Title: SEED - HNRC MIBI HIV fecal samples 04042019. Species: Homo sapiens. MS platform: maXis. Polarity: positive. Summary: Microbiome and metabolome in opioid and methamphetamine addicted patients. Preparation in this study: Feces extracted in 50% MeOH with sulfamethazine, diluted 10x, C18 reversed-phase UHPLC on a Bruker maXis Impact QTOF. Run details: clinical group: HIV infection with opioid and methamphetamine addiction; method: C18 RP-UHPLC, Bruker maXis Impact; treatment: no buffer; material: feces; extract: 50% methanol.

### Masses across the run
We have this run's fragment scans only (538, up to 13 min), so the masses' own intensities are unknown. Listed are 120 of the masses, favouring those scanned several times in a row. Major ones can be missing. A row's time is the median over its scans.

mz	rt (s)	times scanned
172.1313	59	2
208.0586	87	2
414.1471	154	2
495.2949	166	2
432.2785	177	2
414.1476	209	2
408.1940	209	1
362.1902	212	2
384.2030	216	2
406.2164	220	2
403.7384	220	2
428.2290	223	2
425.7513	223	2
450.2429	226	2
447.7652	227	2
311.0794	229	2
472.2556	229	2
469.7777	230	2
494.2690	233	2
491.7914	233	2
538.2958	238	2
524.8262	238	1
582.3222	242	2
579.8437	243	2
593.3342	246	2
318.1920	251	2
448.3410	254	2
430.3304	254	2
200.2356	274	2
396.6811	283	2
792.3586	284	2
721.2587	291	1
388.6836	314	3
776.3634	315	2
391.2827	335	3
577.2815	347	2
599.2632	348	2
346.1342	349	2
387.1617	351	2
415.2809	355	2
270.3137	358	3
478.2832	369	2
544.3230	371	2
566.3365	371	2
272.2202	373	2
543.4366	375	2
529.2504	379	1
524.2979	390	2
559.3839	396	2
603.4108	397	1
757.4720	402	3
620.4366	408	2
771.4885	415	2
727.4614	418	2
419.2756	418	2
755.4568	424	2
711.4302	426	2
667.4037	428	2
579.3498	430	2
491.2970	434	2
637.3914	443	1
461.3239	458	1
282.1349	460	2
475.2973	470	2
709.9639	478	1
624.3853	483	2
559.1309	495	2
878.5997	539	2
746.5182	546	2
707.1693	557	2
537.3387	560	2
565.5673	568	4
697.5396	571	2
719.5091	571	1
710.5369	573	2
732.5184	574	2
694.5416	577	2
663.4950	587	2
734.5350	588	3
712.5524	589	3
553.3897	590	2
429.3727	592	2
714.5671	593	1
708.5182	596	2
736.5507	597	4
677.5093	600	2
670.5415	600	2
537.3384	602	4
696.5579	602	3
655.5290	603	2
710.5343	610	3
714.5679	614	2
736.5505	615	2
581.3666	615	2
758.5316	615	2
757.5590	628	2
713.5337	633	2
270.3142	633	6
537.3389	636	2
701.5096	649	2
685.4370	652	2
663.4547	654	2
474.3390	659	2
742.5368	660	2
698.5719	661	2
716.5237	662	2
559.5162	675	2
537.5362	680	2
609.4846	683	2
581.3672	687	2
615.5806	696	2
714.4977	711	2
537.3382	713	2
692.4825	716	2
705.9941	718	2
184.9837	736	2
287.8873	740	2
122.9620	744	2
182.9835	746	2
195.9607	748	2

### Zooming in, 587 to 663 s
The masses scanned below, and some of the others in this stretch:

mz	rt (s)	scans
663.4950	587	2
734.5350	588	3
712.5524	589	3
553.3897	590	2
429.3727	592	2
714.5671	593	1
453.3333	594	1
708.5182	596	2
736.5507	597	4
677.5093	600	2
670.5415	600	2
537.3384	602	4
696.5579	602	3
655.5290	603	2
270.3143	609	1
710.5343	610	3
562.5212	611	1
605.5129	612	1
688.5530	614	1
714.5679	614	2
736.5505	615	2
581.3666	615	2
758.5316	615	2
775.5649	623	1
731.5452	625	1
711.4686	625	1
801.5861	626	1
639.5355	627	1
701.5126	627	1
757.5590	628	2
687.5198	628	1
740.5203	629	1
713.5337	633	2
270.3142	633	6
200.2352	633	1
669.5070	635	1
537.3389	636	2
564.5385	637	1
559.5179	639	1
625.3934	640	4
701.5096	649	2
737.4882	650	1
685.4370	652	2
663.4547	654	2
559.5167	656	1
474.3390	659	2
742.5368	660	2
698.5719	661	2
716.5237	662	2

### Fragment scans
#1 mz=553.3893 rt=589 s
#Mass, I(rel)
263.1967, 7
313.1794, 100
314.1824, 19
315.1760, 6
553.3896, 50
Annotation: Likely formula C30H58O5S ([M+Na]+, ion C30H58NaO5S+).
Chance of each structure for C30H58O5S [M+Na]+: Didodecyl 3,3'-sulphinylbispropionate, CCCCCCCCCCCCOC(=O)CC[S+]([O-])CCC(=O)OCCCCCCCCCCCC (37%); not listed (63%)

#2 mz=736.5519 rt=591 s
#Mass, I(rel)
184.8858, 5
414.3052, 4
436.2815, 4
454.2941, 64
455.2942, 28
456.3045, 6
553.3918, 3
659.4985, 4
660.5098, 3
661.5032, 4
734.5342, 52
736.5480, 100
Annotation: Candidate ion formulas, none certain: C46H74NO6+ 0.10.

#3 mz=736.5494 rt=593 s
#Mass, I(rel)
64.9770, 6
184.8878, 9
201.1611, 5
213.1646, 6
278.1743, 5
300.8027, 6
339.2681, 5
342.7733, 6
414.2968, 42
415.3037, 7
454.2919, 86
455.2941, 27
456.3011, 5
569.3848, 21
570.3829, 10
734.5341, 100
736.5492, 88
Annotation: Tentative composition C44H75NNaO6+. A better scan would help confirm this.

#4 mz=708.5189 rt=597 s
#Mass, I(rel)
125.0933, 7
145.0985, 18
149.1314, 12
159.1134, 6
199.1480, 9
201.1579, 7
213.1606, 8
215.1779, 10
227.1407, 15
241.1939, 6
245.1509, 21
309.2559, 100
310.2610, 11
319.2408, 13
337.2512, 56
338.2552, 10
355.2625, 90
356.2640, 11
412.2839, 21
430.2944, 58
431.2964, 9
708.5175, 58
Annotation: Likely formula C42H71NO6 ([M+Na]+, ion C42H71NNaO6+). This ion alone may not settle the call.
Peak formulas, by exact mass: m/z 708.5175 C42H71NNaO6+ precursor; m/z 430.2944 C26H40NO4+; m/z 412.2839 C26H38NO3+; m/z 355.2625 C24H35O2+; m/z 337.2512 C24H33O+; m/z 319.2408 C24H31+; m/z 309.2559 C23H33+; m/z 241.1939 C18H25+; m/z 227.1407 C16H19O+; m/z 215.1779 C16H23+; m/z 199.1480 C15H19+; m/z 149.1314 C11H17+

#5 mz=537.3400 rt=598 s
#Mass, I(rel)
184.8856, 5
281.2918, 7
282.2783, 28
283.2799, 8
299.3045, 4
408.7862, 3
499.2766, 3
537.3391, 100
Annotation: The ion is C28H50NaO8+. This ion alone may not settle the call.

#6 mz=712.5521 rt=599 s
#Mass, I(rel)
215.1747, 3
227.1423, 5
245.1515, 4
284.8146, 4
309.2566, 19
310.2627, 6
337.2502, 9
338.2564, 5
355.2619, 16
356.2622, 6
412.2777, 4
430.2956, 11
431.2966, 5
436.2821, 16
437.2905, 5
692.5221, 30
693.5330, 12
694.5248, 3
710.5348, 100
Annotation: Tentative composition C44H74NO6+.

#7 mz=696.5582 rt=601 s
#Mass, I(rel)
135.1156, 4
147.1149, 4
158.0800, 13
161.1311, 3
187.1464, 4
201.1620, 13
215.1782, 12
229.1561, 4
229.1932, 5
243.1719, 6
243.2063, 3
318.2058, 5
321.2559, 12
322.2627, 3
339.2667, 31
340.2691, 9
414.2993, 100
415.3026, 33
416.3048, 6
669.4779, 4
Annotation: Candidate ion formulas, none certain: C44H74NO5+ 0.23.

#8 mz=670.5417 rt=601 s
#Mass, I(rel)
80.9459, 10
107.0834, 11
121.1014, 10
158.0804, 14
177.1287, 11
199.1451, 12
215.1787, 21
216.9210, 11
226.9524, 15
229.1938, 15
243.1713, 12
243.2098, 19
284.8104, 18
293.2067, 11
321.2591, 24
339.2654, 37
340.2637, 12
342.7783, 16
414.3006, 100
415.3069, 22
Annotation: Tentative composition C42H72NO5+.

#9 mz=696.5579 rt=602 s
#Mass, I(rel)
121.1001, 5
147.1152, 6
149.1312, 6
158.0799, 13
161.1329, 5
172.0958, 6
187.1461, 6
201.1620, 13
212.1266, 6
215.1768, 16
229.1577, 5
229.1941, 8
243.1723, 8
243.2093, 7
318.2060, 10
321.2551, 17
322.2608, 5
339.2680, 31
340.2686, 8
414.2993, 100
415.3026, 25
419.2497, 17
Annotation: By mass alone: 149.1312 C11H17+. Candidate ion formulas, none certain: C44H74NO5+ 0.20.

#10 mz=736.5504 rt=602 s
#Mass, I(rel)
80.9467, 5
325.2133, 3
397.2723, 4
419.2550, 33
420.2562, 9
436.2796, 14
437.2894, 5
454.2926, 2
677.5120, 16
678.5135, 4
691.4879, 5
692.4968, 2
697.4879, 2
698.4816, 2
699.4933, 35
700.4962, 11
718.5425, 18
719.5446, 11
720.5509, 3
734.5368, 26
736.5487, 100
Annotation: Tentative composition C44H75NNaO6+. A better scan would help confirm this.

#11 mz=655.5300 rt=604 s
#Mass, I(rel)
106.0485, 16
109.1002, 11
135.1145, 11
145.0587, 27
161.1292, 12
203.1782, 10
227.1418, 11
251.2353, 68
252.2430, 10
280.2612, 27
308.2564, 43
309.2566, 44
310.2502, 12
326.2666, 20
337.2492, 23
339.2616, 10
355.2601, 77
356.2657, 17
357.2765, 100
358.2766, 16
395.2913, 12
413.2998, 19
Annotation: Likely formula C37H70N2O7 ([M+H]+, ion C37H71N2O7+).
Peak formulas, by exact mass: m/z 413.2998 C22H41N2O5+; m/z 357.2765 C24H37O2+; m/z 355.2601 C24H35O2+; m/z 337.2492 C24H33O+; m/z 326.2666 C19H36NO3+; m/z 310.2502 C22H32N+; m/z 309.2566 C23H33+; m/z 308.2564 C19H34NO2+; m/z 280.2612 C18H34NO+; m/z 251.2353 C17H31O+; m/z 227.1418 C16H19O+; m/z 203.1782 C15H23+; m/z 145.0587 C5H9N2O3+; m/z 135.1145 C10H15+; m/z 109.1002 C8H13+; m/z 106.0485 C3H8NO3+

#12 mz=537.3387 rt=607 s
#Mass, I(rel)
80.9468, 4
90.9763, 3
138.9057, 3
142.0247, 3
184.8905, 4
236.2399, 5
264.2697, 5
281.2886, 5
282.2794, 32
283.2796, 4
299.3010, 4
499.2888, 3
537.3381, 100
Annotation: Tentative composition C28H50NaO8+. This ion alone may not settle the call.

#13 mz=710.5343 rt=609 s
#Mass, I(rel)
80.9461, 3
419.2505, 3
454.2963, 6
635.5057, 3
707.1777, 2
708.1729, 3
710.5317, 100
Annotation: Tentative composition C44H72NO6+. A better scan would help confirm this.

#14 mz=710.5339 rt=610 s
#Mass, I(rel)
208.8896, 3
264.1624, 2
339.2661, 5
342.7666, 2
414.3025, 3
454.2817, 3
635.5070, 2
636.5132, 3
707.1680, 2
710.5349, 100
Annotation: Tentative composition C44H72NO6+. A better scan would help confirm this.

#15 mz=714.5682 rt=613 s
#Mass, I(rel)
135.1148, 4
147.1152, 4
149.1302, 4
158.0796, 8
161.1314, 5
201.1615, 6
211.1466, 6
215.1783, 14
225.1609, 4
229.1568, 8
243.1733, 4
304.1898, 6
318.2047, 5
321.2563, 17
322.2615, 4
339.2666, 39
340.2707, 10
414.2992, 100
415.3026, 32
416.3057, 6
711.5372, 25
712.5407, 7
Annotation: Likely formula C44H75NO6 ([M+H]+, ion C44H76NO6+). A better scan would help confirm this.
Peak formulas, by exact mass: m/z 414.2992 C26H40NO3+; m/z 339.2666 C24H35O+; m/z 321.2563 C24H33+; m/z 318.2047 C19H28NO3+; m/z 304.1898 C18H26NO3+; m/z 243.1733 C17H23O+; m/z 229.1568 C16H21O+; m/z 225.1609 C17H21+; m/z 215.1783 C16H23+; m/z 211.1466 C16H19+; m/z 201.1615 C15H21+; m/z 161.1314 C12H17+; m/z 158.0796 C7H12NO3+; m/z 149.1302 C11H17+; m/z 147.1152 C11H15+; m/z 135.1148 C10H15+
Chance of each structure for C44H75NO6 [M+H]+: CCCCCCCCC=CCCCCCCCC(=O)OC1CCC2(C)C(CCC3C2CC(O)C2(C)C(C(C)CCC(=O)NCC(=O)O)CCC32)C1 (in silico) (11%); not listed (89%)

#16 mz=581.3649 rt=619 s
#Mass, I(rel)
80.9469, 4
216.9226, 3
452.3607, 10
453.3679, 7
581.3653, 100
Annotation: Likely formula C30H54O9 ([M+Na]+, ion C30H54NaO9+). This ion alone may not settle the call.

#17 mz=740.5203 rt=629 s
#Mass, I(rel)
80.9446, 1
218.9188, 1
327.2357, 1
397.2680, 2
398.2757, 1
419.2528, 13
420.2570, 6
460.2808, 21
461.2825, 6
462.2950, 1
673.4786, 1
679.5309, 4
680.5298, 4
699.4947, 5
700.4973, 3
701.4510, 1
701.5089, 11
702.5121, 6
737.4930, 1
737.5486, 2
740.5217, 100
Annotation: Candidate ion formulas, none certain: C41H75NO8P+ 0.19.

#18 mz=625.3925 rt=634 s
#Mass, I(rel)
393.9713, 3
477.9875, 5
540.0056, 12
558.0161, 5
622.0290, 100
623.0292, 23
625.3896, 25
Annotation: Tentative composition C32H58NaO10+. This ion alone may not settle the call. Some main peaks are unassigned, so the spectrum may be mixed.

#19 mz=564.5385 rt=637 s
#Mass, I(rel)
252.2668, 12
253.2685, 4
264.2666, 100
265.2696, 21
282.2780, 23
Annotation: A weak lead: Cer 36:2;O2, C36H69NO3, [M+H]+. A better scan would help confirm this.
Peak formulas, by exact mass: m/z 282.2780 C18H36NO+; m/z 264.2666 C18H34N+; m/z 252.2668 C17H34N+

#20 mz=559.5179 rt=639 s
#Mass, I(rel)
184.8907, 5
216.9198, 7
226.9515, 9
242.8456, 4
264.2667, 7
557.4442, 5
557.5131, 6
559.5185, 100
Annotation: Reads as inorganic or metal-containing ion. A better scan would help confirm this.

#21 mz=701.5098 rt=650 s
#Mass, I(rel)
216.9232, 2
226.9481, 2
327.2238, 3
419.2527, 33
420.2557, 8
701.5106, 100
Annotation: Tentative composition C44H70NaO5+. A better scan would help confirm this.
Peak formulas, by exact mass: m/z 701.5106 C44H70NaO5+ precursor; m/z 327.2238 C20H32NaO2+

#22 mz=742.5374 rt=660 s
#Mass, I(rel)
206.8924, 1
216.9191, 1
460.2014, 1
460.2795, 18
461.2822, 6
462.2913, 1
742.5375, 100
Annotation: Tentative composition C46H73NNaO5+. This ion alone may not settle the call.
Peak formulas, by exact mass: m/z 742.5375 C46H73NNaO5+ precursor; m/z 460.2014 C26H31NNaO5+

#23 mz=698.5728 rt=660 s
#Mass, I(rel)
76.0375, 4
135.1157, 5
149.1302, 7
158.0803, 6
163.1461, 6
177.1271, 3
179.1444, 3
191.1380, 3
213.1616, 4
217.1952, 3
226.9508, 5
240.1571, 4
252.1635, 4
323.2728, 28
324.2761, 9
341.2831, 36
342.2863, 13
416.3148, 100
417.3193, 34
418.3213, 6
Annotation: Tentatively CCCCCCCCC=CCCCCCCCC(=O)OC1CCC2(C)C(CCC3C2CCC2(C)C(C(C)CCC(=O)NCC(=O)O)CCC32)C1 or a related isomer (C44H75NO5, [M+H]+).
Peak formulas, by exact mass: m/z 416.3148 C26H42NO3+; m/z 341.2831 C24H37O+; m/z 323.2728 C24H35+; m/z 240.1571 C13H22NO3+; m/z 163.1461 C12H19+; m/z 158.0803 C7H12NO3+; m/z 149.1302 C11H17+; m/z 135.1157 C10H15+

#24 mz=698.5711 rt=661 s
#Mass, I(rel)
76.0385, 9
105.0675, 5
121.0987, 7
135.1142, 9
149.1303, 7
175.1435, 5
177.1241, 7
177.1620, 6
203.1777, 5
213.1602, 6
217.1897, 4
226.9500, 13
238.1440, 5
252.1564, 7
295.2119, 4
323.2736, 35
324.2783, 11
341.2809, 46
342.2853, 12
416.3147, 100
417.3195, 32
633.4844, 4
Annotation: Tentatively CCCCCCCCC=CCCCCCCCC(=O)OC1CCC2(C)C(CCC3C2CCC2(C)C(C(C)CCC(=O)NCC(=O)O)CCC32)C1 or a related isomer (C44H75NO5, [M+H]+).
Peak formulas, by exact mass: m/z 416.3147 C26H42NO3+; m/z 341.2809 C24H37O+; m/z 252.1564 C14H22NO3+; m/z 213.1602 C16H21+; m/z 203.1777 C15H23+; m/z 177.1620 C13H21+; m/z 177.1241 C12H17O+; m/z 149.1303 C11H17+; m/z 135.1142 C10H15+; m/z 121.0987 C9H13+; m/z 105.0675 C8H9+; m/z 76.0385 C2H6NO2+

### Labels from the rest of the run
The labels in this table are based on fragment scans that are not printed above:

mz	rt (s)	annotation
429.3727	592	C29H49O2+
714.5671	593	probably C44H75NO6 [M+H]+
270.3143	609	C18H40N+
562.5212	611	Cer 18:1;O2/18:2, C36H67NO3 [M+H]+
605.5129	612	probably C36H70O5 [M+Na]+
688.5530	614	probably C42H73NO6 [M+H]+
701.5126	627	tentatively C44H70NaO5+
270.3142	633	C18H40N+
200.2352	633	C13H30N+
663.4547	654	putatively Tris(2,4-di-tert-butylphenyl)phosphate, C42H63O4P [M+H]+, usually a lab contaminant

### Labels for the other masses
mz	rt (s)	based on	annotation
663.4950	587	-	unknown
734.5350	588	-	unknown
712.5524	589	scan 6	tentatively C44H74NO6+
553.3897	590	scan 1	probably C30H58O5S [M+Na]+
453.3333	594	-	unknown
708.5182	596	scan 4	probably C42H71NO6 [M+Na]+
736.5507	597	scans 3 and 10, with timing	probably [M+Na]+ of the molecule that gives 714.5671 (C44H75NO6)
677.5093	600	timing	probably [M+Na]+ of the molecule that gives 655.5290 (C37H70N2O7)
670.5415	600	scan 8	tentatively C42H72NO5+
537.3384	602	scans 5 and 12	probably C28H50NaO8+
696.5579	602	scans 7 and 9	unknown
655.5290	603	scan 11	probably C37H70N2O7 [M+H]+
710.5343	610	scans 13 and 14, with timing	tentatively C44H72NO6+, though it may just be [M+Na]+ of the molecule that gives 688.5530 (C42H73NO6)
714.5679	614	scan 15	probably C44H75NO6 [M+H]+
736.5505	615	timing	probably [M+Na]+ of the molecule that gives 714.5679 (C44H75NO6)
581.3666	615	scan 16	probably C30H54O9 [M+Na]+
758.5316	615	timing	probably [M+2Na-H]+ of the molecule that gives 714.5679 (C44H75NO6)
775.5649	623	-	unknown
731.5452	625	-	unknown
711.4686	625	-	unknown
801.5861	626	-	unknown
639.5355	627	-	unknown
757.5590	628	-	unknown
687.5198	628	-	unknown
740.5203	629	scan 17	unknown
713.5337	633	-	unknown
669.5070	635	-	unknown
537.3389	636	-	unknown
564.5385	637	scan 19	tentatively Cer 36:2;O2, C36H69NO3 [M+H]+
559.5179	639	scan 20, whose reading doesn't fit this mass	unknown
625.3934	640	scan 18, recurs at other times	tentatively C32H58NaO10+ (the spectrum may be mixed) (perhaps background, or a peak's tail)
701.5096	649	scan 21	tentatively C44H70NaO5+
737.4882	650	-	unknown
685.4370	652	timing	probably [M+Na]+ of the molecule that gives 663.4547 (putatively Tris(2,4-di-tert-butylphenyl)phosphate), usually a lab contaminant
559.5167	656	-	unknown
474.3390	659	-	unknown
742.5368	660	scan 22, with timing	tentatively C46H73NNaO5+, though it may just be [M+2Na-H]+ of the molecule that gives 698.5719 (C44H75NO5)
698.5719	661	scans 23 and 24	tentatively CCCCCCCCC=CCCCCCCCC(=O)OC1CCC2(C)C(CCC3C2CCC2(C)C(C(C)CCC(=O)NCC(=O)O)CCC32)C1 or an isomer, C44H75NO5 [M+H]+
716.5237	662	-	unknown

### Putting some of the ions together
- At 593 s, 2 masses probably come from one molecule, C44H75NO6: 714.5671 [M+H]+ and 736.5507 [M+Na]+.
- At 603 s, 2 masses probably come from one molecule, C37H70N2O7: 655.5290 [M+H]+ and 677.5093 [M+Na]+.
- At 614 s, 3 masses probably come from one molecule, C44H75NO6: 714.5679 [M+H]+, 736.5505 [M+Na]+ and 758.5316 [M+2Na-H]+.
- At 654 s, 2 masses probably come from one molecule, putatively Tris(2,4-di-tert-butylphenyl)phosphate (C42H63O4P), usually a lab contaminant: 663.4547 [M+H]+ and 685.4370 [M+Na]+.